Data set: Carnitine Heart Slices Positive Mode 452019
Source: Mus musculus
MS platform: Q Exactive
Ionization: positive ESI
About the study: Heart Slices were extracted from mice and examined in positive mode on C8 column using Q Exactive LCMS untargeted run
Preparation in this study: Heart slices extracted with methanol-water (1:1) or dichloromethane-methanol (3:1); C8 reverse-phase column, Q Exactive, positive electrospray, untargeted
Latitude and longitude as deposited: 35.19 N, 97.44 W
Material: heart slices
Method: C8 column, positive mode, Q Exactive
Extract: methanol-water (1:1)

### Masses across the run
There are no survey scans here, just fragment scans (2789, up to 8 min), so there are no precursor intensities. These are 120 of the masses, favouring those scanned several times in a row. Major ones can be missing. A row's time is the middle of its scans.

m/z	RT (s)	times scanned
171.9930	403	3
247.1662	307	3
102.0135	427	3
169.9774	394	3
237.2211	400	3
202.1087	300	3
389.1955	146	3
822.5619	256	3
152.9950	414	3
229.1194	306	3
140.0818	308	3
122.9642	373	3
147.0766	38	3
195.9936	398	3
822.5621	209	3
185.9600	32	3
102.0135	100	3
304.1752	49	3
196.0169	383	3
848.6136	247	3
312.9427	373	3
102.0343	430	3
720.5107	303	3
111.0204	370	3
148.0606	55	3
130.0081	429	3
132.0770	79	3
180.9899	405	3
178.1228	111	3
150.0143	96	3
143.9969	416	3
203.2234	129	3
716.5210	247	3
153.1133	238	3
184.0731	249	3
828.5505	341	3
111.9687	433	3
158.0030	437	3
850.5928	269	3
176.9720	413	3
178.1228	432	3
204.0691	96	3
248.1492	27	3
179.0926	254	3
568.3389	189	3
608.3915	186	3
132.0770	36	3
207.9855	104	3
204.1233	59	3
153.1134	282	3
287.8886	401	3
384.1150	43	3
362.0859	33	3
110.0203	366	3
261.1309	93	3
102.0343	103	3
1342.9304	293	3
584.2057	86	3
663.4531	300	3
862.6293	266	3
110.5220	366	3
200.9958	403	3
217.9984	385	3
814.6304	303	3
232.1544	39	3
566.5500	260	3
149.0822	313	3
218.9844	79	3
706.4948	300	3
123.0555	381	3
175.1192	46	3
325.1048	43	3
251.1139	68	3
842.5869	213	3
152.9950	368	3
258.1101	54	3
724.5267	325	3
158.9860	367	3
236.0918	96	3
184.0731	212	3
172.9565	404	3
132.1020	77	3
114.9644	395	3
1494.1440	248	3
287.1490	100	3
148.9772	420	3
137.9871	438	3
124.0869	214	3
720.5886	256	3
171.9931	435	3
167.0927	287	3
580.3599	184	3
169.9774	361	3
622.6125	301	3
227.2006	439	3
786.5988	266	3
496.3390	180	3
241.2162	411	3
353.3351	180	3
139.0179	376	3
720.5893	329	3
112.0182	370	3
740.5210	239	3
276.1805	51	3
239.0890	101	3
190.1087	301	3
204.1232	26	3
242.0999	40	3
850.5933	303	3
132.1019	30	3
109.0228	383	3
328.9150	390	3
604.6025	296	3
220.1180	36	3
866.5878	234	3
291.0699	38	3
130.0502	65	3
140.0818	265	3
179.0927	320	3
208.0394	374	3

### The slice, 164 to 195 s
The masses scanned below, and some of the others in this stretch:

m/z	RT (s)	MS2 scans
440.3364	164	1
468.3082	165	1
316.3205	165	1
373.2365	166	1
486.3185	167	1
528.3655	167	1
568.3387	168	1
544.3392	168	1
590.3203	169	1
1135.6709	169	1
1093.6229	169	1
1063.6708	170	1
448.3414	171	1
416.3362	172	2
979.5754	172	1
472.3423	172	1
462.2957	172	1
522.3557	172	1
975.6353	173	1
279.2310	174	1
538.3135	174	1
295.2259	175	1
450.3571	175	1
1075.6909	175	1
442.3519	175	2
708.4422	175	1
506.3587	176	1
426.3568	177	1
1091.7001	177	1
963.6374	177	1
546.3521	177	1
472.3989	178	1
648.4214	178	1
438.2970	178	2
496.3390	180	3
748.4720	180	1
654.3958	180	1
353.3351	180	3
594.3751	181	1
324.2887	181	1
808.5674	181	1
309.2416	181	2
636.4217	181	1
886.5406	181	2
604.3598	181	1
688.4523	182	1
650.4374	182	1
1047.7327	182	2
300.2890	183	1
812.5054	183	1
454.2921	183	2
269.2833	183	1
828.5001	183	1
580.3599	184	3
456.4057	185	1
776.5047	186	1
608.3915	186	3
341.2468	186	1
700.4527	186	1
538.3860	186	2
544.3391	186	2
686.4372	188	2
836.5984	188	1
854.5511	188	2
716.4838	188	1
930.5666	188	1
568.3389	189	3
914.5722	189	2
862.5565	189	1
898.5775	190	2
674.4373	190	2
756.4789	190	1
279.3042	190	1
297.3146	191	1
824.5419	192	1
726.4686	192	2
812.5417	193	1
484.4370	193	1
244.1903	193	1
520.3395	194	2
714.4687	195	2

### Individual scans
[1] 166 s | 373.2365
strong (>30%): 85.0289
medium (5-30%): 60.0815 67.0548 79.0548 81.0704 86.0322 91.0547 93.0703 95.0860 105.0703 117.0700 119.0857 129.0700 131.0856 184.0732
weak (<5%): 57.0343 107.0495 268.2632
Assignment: Ion formula probably C23H33O4+.
Peak assignments: 131.0856 = C10H11+ | 129.0700 = C10H9+ | 119.0857 = C9H11+ | 117.0700 = C9H9+ | 107.0495 = C7H7O+ | 105.0703 = C8H9+ | 95.0860 = C7H11+ | 93.0703 = C7H9+ | 91.0547 = C7H7+ | 85.0289 = C4H5O2+ | 81.0704 = C6H9+ | 79.0548 = C6H7+ | 67.0548 = C5H7+ | 57.0343 = C3H5O+

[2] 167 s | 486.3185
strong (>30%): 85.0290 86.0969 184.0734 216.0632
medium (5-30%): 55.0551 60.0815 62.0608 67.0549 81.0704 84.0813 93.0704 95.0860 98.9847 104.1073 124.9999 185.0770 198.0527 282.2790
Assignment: Ion formula probably C22H49NO8P+.
Peak assignments: 282.2790 = C18H36NO+ | 216.0632 = C5H15NO6P+ | 198.0527 = C5H13NO5P+ | 184.0734 = C5H15NO4P+ | 124.9999 = C2H6O4P+ | 104.1073 = C5H14NO+ | 98.9847 = H4O4P+ | 95.0860 = C7H11+ | 93.0704 = C7H9+ | 86.0969 = C5H12N+ | 85.0290 = C4H5O2+ | 84.0813 = C5H10N+ | 81.0704 = C6H9+ | 67.0549 = C5H7+ | 62.0608 = C2H8NO+ | 60.0815 = C3H10N+ | 55.0551 = C4H7+

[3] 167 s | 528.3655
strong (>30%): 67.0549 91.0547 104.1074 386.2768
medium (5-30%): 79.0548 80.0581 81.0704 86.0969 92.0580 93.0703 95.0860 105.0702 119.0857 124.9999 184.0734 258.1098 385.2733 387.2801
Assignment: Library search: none. No confident formula. Fragments with one fitting formula: 119.0857 C9H11+, 105.0702 C8H9+, 104.1074 C5H14NO+, 95.0860 C7H11+, 93.0703 C7H9+, 91.0547 C7H7+, 86.0969 C5H12N+, 81.0704 C6H9+, 79.0548 C6H7+, 67.0549 C5H7+.

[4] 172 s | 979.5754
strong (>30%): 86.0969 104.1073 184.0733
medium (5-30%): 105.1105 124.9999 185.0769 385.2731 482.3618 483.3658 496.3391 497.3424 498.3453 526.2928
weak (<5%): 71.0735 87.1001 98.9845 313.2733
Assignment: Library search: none. No confident formula. Fragments with one fitting formula: 104.1073 C5H14NO+, 86.0969 C5H12N+.

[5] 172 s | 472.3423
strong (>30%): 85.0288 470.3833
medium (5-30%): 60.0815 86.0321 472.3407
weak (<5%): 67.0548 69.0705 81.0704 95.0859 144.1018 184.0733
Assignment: Ion formula probably C29H46NO4+. The call may need more than this one scan.
Peak assignments: 472.3407 = C29H46NO4+ (precursor) | 85.0288 = C4H5O2+ | 67.0548 = C5H7+ | 60.0815 = C3H10N+

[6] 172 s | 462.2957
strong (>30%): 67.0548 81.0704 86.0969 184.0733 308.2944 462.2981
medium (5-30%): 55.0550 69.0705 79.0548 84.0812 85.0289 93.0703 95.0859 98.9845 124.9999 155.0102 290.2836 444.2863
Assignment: Ion formula probably C23H45NO6P+. This ion alone may not settle the call.
Peak assignments: 462.2981 = C23H45NO6P+ (precursor) | 308.2944 = C20H38NO+ | 184.0733 = C5H15NO4P+ | 155.0102 = C3H8O5P+ | 124.9999 = C2H6O4P+ | 98.9845 = H4O4P+ | 95.0859 = C7H11+ | 93.0703 = C7H9+ | 86.0969 = C5H12N+ | 85.0289 = C4H5O2+ | 84.0812 = C5H10N+ | 81.0704 = C6H9+ | 79.0548 = C6H7+ | 69.0705 = C5H9+ | 67.0548 = C5H7+ | 55.0550 = C4H7+

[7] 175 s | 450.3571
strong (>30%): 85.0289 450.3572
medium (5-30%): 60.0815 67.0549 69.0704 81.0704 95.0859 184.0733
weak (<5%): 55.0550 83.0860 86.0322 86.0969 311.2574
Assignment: Fragments are those of a acylcarnitine. Mass fits CAR 20:3, C27H47NO4, as [M+H]+. The chain is known only by its carbons and double bonds.
Peak assignments: 450.3572 = C27H48NO4+ (precursor) | 95.0859 = C7H11+ | 86.0969 = C5H12N+ | 85.0289 = C4H5O2+ | 81.0704 = C6H9+ | 69.0704 = C5H9+ | 67.0549 = C5H7+ | 60.0815 = C3H10N+ | 55.0550 = C4H7+

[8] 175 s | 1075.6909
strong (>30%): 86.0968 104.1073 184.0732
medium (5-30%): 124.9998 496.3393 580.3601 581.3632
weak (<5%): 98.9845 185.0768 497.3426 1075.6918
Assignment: Likely the lipid LPC 18:1;O or its isomer PC O-18:1;O (C26H52NO8P, [2M+H]+). This ion alone may not settle the call.
Peak assignments: 1075.6918 = C52H105N2O16P2+ (precursor) | 184.0732 = C5H15NO4P+ | 124.9998 = C2H6O4P+ | 104.1073 = C5H14NO+ | 86.0968 = C5H12N+

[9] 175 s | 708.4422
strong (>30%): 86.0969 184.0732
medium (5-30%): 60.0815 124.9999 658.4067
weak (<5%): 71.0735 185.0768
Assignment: Ion formula probably C35H67NO11P+.
Peak assignments: 658.4067 = C34H61NO9P+ | 184.0732 = C5H15NO4P+ | 124.9999 = C2H6O4P+ | 86.0969 = C5H12N+ | 60.0815 = C3H10N+

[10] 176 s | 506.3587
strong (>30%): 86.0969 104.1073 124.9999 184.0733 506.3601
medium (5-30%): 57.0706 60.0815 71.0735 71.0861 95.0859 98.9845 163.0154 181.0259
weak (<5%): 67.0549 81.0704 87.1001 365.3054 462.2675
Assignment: Likely formula C26H52NO6P ([M+H]+, ion C26H53NO6P+).
Peak assignments: 506.3601 = C26H53NO6P+ (precursor) | 365.3054 = C23H41O3+ | 184.0733 = C5H15NO4P+ | 181.0259 = C5H10O5P+ | 163.0154 = C5H8O4P+ | 124.9999 = C2H6O4P+ | 104.1073 = C5H14NO+ | 98.9845 = H4O4P+ | 95.0859 = C7H11+ | 86.0969 = C5H12N+ | 81.0704 = C6H9+ | 71.0861 = C5H11+ | 67.0549 = C5H7+ | 60.0815 = C3H10N+ | 57.0706 = C4H9+

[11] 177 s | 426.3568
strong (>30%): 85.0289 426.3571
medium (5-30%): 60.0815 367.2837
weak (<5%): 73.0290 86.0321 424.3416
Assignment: Composition C25H48NO4+; not identified further.
Peak assignments: 426.3571 = C25H48NO4+ (precursor) | 367.2837 = C22H39O4+ | 85.0289 = C4H5O2+ | 60.0815 = C3H10N+

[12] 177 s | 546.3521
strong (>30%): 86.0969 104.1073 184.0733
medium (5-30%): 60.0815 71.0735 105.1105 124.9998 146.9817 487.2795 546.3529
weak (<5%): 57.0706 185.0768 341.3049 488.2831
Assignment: [M+Na]+ of C26H54NO7P. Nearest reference: LPC 18:0; the fit is partial.
Peak assignments: 546.3529 = C26H54NNaO7P+ (precursor) | 487.2795 = C23H45NaO7P+ | 341.3049 = C21H41O3+ | 146.9817 = C2H5NaO4P+ | 104.1073 = C5H14NO+ | 86.0969 = C5H12N+ | 60.0815 = C3H10N+ | 57.0706 = C4H9+

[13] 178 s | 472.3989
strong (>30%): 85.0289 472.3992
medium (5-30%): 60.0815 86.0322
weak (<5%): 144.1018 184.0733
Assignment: Lipid: CAR 20:0;O (C27H53NO5, [M+H]+).
Peak assignments: 472.3992 = C27H54NO5+ (precursor) | 85.0289 = C4H5O2+ | 60.0815 = C3H10N+

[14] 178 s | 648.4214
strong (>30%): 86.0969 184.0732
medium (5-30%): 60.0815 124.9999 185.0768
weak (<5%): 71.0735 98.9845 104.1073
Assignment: Ion formula probably C33H63NO9P+.
Peak assignments: 184.0732 = C5H15NO4P+ | 124.9999 = C2H6O4P+ | 86.0969 = C5H12N+ | 60.0815 = C3H10N+

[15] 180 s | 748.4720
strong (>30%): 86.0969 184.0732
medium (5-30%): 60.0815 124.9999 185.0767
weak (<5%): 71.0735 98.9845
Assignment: A weak lead: PC 30:3;O3, C38H70NO11P, [M+H]+.
Peak assignments: 184.0732 = C5H15NO4P+ | 124.9999 = C2H6O4P+ | 86.0969 = C5H12N+ | 60.0815 = C3H10N+

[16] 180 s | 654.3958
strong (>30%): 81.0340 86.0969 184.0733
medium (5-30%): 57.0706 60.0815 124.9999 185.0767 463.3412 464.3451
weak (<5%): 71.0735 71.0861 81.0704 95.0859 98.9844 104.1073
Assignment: Composition C31H61NO11P+; not identified further. This ion alone may not settle the call.
Peak assignments: 463.3412 = C28H47O5+ | 184.0733 = C5H15NO4P+ | 124.9999 = C2H6O4P+ | 86.0969 = C5H12N+ | 81.0340 = C5H5O+ | 71.0861 = C5H11+ | 60.0815 = C3H10N+ | 57.0706 = C4H9+

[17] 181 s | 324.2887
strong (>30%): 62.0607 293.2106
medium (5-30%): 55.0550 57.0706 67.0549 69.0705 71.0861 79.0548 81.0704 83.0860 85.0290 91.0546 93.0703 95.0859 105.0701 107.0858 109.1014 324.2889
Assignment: Level 3: NAE 18:2 | C20H37NO2 | [M+H]+.
Peak assignments: 324.2889 = C20H38NO2+ (precursor) | 109.1014 = C8H13+ | 107.0858 = C8H11+ | 105.0701 = C8H9+ | 95.0859 = C7H11+ | 93.0703 = C7H9+ | 91.0546 = C7H7+ | 85.0290 = C4H5O2+ | 83.0860 = C6H11+ | 81.0704 = C6H9+ | 79.0548 = C6H7+ | 71.0861 = C5H11+ | 69.0705 = C5H9+ | 67.0549 = C5H7+ | 62.0607 = C2H8NO+ | 57.0706 = C4H9+ | 55.0550 = C4H7+

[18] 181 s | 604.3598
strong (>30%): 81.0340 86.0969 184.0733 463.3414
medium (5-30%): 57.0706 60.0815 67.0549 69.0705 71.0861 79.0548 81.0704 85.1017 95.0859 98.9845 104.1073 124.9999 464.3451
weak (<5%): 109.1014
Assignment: Composition C30H55NO9P+; not identified further. This ion alone may not settle the call.
Peak assignments: 463.3414 = C28H47O5+ | 184.0733 = C5H15NO4P+ | 124.9999 = C2H6O4P+ | 109.1014 = C8H13+ | 104.1073 = C5H14NO+ | 98.9845 = H4O4P+ | 95.0859 = C7H11+ | 86.0969 = C5H12N+ | 85.1017 = C6H13+ | 81.0704 = C6H9+ | 81.0340 = C5H5O+ | 79.0548 = C6H7+ | 71.0861 = C5H11+ | 69.0705 = C5H9+ | 67.0549 = C5H7+ | 60.0815 = C3H10N+ | 57.0706 = C4H9+

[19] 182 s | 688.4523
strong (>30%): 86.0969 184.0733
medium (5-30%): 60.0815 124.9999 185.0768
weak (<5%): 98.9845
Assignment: Ion formula probably C36H67NO9P+. Likely class: Glycerophospholipids.
Peak assignments: 184.0733 = C5H15NO4P+ | 124.9999 = C2H6O4P+ | 86.0969 = C5H12N+ | 60.0815 = C3H10N+

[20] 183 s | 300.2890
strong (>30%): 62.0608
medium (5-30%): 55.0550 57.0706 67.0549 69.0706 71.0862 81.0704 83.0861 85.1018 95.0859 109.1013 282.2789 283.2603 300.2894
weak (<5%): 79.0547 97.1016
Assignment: Level 2: Palmitoylethanolamide | C18H37NO2 | [M+H]+ | C(CCCCCCCCCCCC)CCC(=O)NCCO Chain isomers are possible.
Peak assignments: 300.2894 = C18H38NO2+ (precursor) | 282.2789 = C18H36NO+ | 109.1013 = C8H13+ | 97.1016 = C7H13+ | 95.0859 = C7H11+ | 85.1018 = C6H13+ | 83.0861 = C6H11+ | 81.0704 = C6H9+ | 71.0862 = C5H11+ | 69.0706 = C5H9+ | 67.0549 = C5H7+ | 62.0608 = C2H8NO+ | 57.0706 = C4H9+ | 55.0550 = C4H7+

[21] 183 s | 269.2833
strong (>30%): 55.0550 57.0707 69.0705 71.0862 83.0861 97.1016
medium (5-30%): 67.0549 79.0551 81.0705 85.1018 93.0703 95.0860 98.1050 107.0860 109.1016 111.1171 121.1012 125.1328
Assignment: A weak lead: FOH 18:1, C18H36O, [M+H]+.
Peak assignments: 125.1328 = C9H17+ | 111.1171 = C8H15+ | 109.1016 = C8H13+ | 97.1016 = C7H13+ | 95.0860 = C7H11+ | 85.1018 = C6H13+ | 83.0861 = C6H11+ | 81.0705 = C6H9+ | 71.0862 = C5H11+ | 69.0705 = C5H9+ | 67.0549 = C5H7+ | 57.0707 = C4H9+ | 55.0550 = C4H7+

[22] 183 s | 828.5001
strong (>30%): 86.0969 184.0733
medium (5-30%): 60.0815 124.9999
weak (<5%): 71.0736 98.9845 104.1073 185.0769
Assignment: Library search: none. No confident formula. Fragments with one fitting formula: 86.0969 C5H12N+, 60.0815 C3H10N+.

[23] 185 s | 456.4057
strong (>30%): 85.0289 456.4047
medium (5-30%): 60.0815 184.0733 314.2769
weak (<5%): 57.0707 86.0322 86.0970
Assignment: CAR 20:0, C27H53NO4, [M+H]+; acylcarnitine by its class-specific fragments. The spectrum gives chain length, not branching or attachment site.
Peak assignments: 456.4047 = C27H54NO4+ (precursor) | 86.0970 = C5H12N+ | 85.0289 = C4H5O2+ | 60.0815 = C3H10N+ | 57.0707 = C4H9+

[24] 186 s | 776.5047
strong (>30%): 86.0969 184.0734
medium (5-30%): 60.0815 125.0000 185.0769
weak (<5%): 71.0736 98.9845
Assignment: Ion formula probably C40H75NO11P+.
Peak assignments: 184.0734 = C5H15NO4P+ | 125.0000 = C2H6O4P+ | 86.0969 = C5H12N+ | 60.0815 = C3H10N+
Candidates for C40H74NO11P [M+H]+, with the chance of each: CCCCCCCCCCCCCC(=O)OCC(COP(=O)([O-])OCC[N+](C)(C)C)OC(=O)CC=CCC1C(O)CC(O)C1C=CC(O)CCCCC 7% | CCCCCCCCCCCCCC(=O)OC(COC(=O)CC=CCC1C(O)CC(O)C1C=CC(O)CCCCC)COP(=O)([O-])OCC[N+](C)(C)C 5% | not listed 88%

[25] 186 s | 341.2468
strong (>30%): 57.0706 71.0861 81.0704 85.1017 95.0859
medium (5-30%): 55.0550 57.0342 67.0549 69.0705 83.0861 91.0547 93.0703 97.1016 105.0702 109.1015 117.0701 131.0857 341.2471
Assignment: Ion formula probably C23H33O2+. Possibly formed in the source.
Peak assignments: 341.2471 = C23H33O2+ (precursor) | 131.0857 = C10H11+ | 117.0701 = C9H9+ | 109.1015 = C8H13+ | 105.0702 = C8H9+ | 97.1016 = C7H13+ | 95.0859 = C7H11+ | 93.0703 = C7H9+ | 91.0547 = C7H7+ | 85.1017 = C6H13+ | 83.0861 = C6H11+ | 81.0704 = C6H9+ | 71.0861 = C5H11+ | 69.0705 = C5H9+ | 67.0549 = C5H7+ | 57.0706 = C4H9+ | 57.0342 = C3H5O+ | 55.0550 = C4H7+

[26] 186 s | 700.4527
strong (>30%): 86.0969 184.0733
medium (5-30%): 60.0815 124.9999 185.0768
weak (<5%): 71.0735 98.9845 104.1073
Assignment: Composition C35H68NNaO9P+; not identified further. Likely class: Glycerophospholipids. This ion alone may not settle the call.
Peak assignments: 86.0969 = C5H12N+ | 60.0815 = C3H10N+

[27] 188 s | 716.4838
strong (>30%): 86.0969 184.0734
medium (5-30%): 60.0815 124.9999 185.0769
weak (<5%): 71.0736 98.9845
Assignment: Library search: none. No confident formula. Fragments with one fitting formula: 86.0969 C5H12N+, 60.0815 C3H10N+.

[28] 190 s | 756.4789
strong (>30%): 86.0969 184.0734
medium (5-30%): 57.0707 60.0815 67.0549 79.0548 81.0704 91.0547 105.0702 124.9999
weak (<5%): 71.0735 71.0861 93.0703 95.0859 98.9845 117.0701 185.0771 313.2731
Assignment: Likely the lipid PS 34:4 (C40H70NO10P, [M+H]+).
Peak assignments: 184.0734 = C5H15NO4P+ | 124.9999 = C2H6O4P+ | 105.0702 = C8H9+ | 98.9845 = H4O4P+ | 95.0859 = C7H11+ | 91.0547 = C7H7+ | 86.0969 = C5H12N+ | 81.0704 = C6H9+ | 79.0548 = C6H7+ | 67.0549 = C5H7+ | 60.0815 = C3H10N+ | 57.0707 = C4H9+

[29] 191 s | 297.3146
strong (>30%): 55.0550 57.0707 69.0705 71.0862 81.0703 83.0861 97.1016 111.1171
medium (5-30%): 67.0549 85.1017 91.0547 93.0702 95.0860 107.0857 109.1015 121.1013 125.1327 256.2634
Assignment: Composition C20H41O+; not identified further.
Peak assignments: 125.1327 = C9H17+ | 111.1171 = C8H15+ | 109.1015 = C8H13+ | 97.1016 = C7H13+ | 95.0860 = C7H11+ | 85.1017 = C6H13+ | 83.0861 = C6H11+ | 81.0703 = C6H9+ | 71.0862 = C5H11+ | 69.0705 = C5H9+ | 67.0549 = C5H7+ | 57.0707 = C4H9+ | 55.0550 = C4H7+

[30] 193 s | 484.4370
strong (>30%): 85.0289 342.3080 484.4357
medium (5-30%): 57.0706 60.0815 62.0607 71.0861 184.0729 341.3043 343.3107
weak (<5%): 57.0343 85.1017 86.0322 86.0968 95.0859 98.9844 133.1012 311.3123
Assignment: Fragments are those of a acylcarnitine. Mass fits CAR 22:0, C29H57NO4, as [M+H]+.
Peak assignments: 484.4357 = C29H58NO4+ (precursor) | 133.1012 = C10H13+ | 95.0859 = C7H11+ | 85.1017 = C6H13+ | 85.0289 = C4H5O2+ | 71.0861 = C5H11+ | 62.0607 = C2H8NO+ | 60.0815 = C3H10N+ | 57.0706 = C4H9+ | 57.0343 = C3H5O+

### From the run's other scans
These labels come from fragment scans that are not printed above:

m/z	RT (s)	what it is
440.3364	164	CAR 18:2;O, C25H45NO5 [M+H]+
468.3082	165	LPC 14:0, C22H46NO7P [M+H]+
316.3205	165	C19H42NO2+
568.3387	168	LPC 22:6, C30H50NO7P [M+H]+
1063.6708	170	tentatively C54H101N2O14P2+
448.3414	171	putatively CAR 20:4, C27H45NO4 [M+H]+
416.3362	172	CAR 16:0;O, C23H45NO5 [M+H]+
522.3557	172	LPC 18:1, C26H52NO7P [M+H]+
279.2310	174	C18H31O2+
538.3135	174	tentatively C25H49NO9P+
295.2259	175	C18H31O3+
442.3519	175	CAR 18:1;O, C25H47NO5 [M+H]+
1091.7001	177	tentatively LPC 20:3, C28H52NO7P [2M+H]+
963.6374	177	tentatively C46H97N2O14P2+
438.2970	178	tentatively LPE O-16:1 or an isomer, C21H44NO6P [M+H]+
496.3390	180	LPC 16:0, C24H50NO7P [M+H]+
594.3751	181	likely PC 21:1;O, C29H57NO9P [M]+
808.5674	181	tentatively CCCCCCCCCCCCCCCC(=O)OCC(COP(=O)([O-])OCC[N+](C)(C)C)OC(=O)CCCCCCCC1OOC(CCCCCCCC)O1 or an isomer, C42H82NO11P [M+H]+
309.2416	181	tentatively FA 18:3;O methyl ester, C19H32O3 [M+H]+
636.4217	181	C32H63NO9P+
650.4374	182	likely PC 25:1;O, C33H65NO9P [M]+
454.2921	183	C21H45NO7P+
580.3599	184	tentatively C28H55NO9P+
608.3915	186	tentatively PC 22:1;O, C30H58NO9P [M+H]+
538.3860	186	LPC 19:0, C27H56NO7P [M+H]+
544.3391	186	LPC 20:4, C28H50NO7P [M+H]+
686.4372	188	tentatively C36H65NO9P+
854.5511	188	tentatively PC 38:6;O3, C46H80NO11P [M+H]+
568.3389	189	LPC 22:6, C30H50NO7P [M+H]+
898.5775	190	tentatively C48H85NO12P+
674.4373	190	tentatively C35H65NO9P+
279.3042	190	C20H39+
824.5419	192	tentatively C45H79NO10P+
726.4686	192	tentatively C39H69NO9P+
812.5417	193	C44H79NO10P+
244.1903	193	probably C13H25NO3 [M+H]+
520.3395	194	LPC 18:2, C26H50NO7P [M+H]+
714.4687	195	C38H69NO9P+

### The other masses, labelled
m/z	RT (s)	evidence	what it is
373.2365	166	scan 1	tentatively C23H33O4+
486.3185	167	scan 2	tentatively C22H49NO8P+
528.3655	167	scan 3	unknown
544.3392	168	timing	probably [M+Na]+ of the molecule that gives 522.3557 (LPC 18:1)
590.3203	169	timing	probably [M+Na]+ of the molecule that gives 568.3387 (LPC 22:6)
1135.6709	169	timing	probably [2M+H]+ of the molecule that gives 568.3387 (LPC 22:6)
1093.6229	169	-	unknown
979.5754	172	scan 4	unknown
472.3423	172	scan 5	tentatively C29H46NO4+
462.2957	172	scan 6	tentatively C23H45NO6P+
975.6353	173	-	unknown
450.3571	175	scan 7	CAR 20:3, C27H47NO4 [M+H]+
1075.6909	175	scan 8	likely LPC 18:1;O or its isomer PC O-18:1;O, C26H52NO8P [2M+H]+
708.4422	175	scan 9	tentatively C35H67NO11P+
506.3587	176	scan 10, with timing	probably [M+H-H2O]+ of the molecule that gives 546.3521 (tentatively LPC 18:0 or an isomer)
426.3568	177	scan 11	C25H48NO4+
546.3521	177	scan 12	tentatively LPC 18:0 or an isomer, C26H54NO7P [M+Na]+
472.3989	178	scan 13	CAR 20:0;O, C27H53NO5 [M+H]+
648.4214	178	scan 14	tentatively C33H63NO9P+
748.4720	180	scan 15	tentatively PC 30:3;O3, C38H70NO11P [M+H]+
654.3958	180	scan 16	probably C31H61NO11P+
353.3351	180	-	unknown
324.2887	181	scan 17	NAE 18:2, C20H37NO2 [M+H]+
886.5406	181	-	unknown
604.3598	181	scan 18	probably C30H55NO9P+
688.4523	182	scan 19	tentatively C36H67NO9P+
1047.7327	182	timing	probably [2M+H]+ of the molecule that gives 546.3521 (tentatively LPC 18:0 or an isomer)
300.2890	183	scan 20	putatively Palmitoylethanolamide or an isomer, C18H37NO2 [M+H]+
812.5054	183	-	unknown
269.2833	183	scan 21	tentatively FOH 18:1, C18H36O [M+H]+
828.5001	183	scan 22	unknown
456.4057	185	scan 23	CAR 20:0, C27H53NO4 [M+H]+
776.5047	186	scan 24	tentatively C40H75NO11P+
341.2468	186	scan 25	tentatively C23H33O2+
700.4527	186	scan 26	probably C35H68NNaO9P+
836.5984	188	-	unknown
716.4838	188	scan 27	unknown
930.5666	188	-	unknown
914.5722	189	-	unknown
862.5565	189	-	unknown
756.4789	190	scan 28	likely PS 34:4, C40H70NO10P [M+H]+
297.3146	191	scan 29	C20H41O+
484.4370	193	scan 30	CAR 22:0, C29H57NO4 [M+H]+

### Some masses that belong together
- At 168 s, 3 masses probably come from one molecule, LPC 22:6 (C30H50NO7P): 568.3387 [M+H]+, 590.3203 [M+Na]+ and 1135.6709 [2M+H]+.
- At 172 s, 2 masses probably come from one molecule, LPC 18:1 (C26H52NO7P): 522.3557 [M+H]+ and 544.3392 [M+Na]+.
- At 177 s, 3 masses probably come from one molecule, tentatively LPC 18:0 or an isomer (C26H54NO7P): 546.3521 [M+Na]+, 506.3587 [M+H-H2O]+ and 1047.7327 [2M+H]+.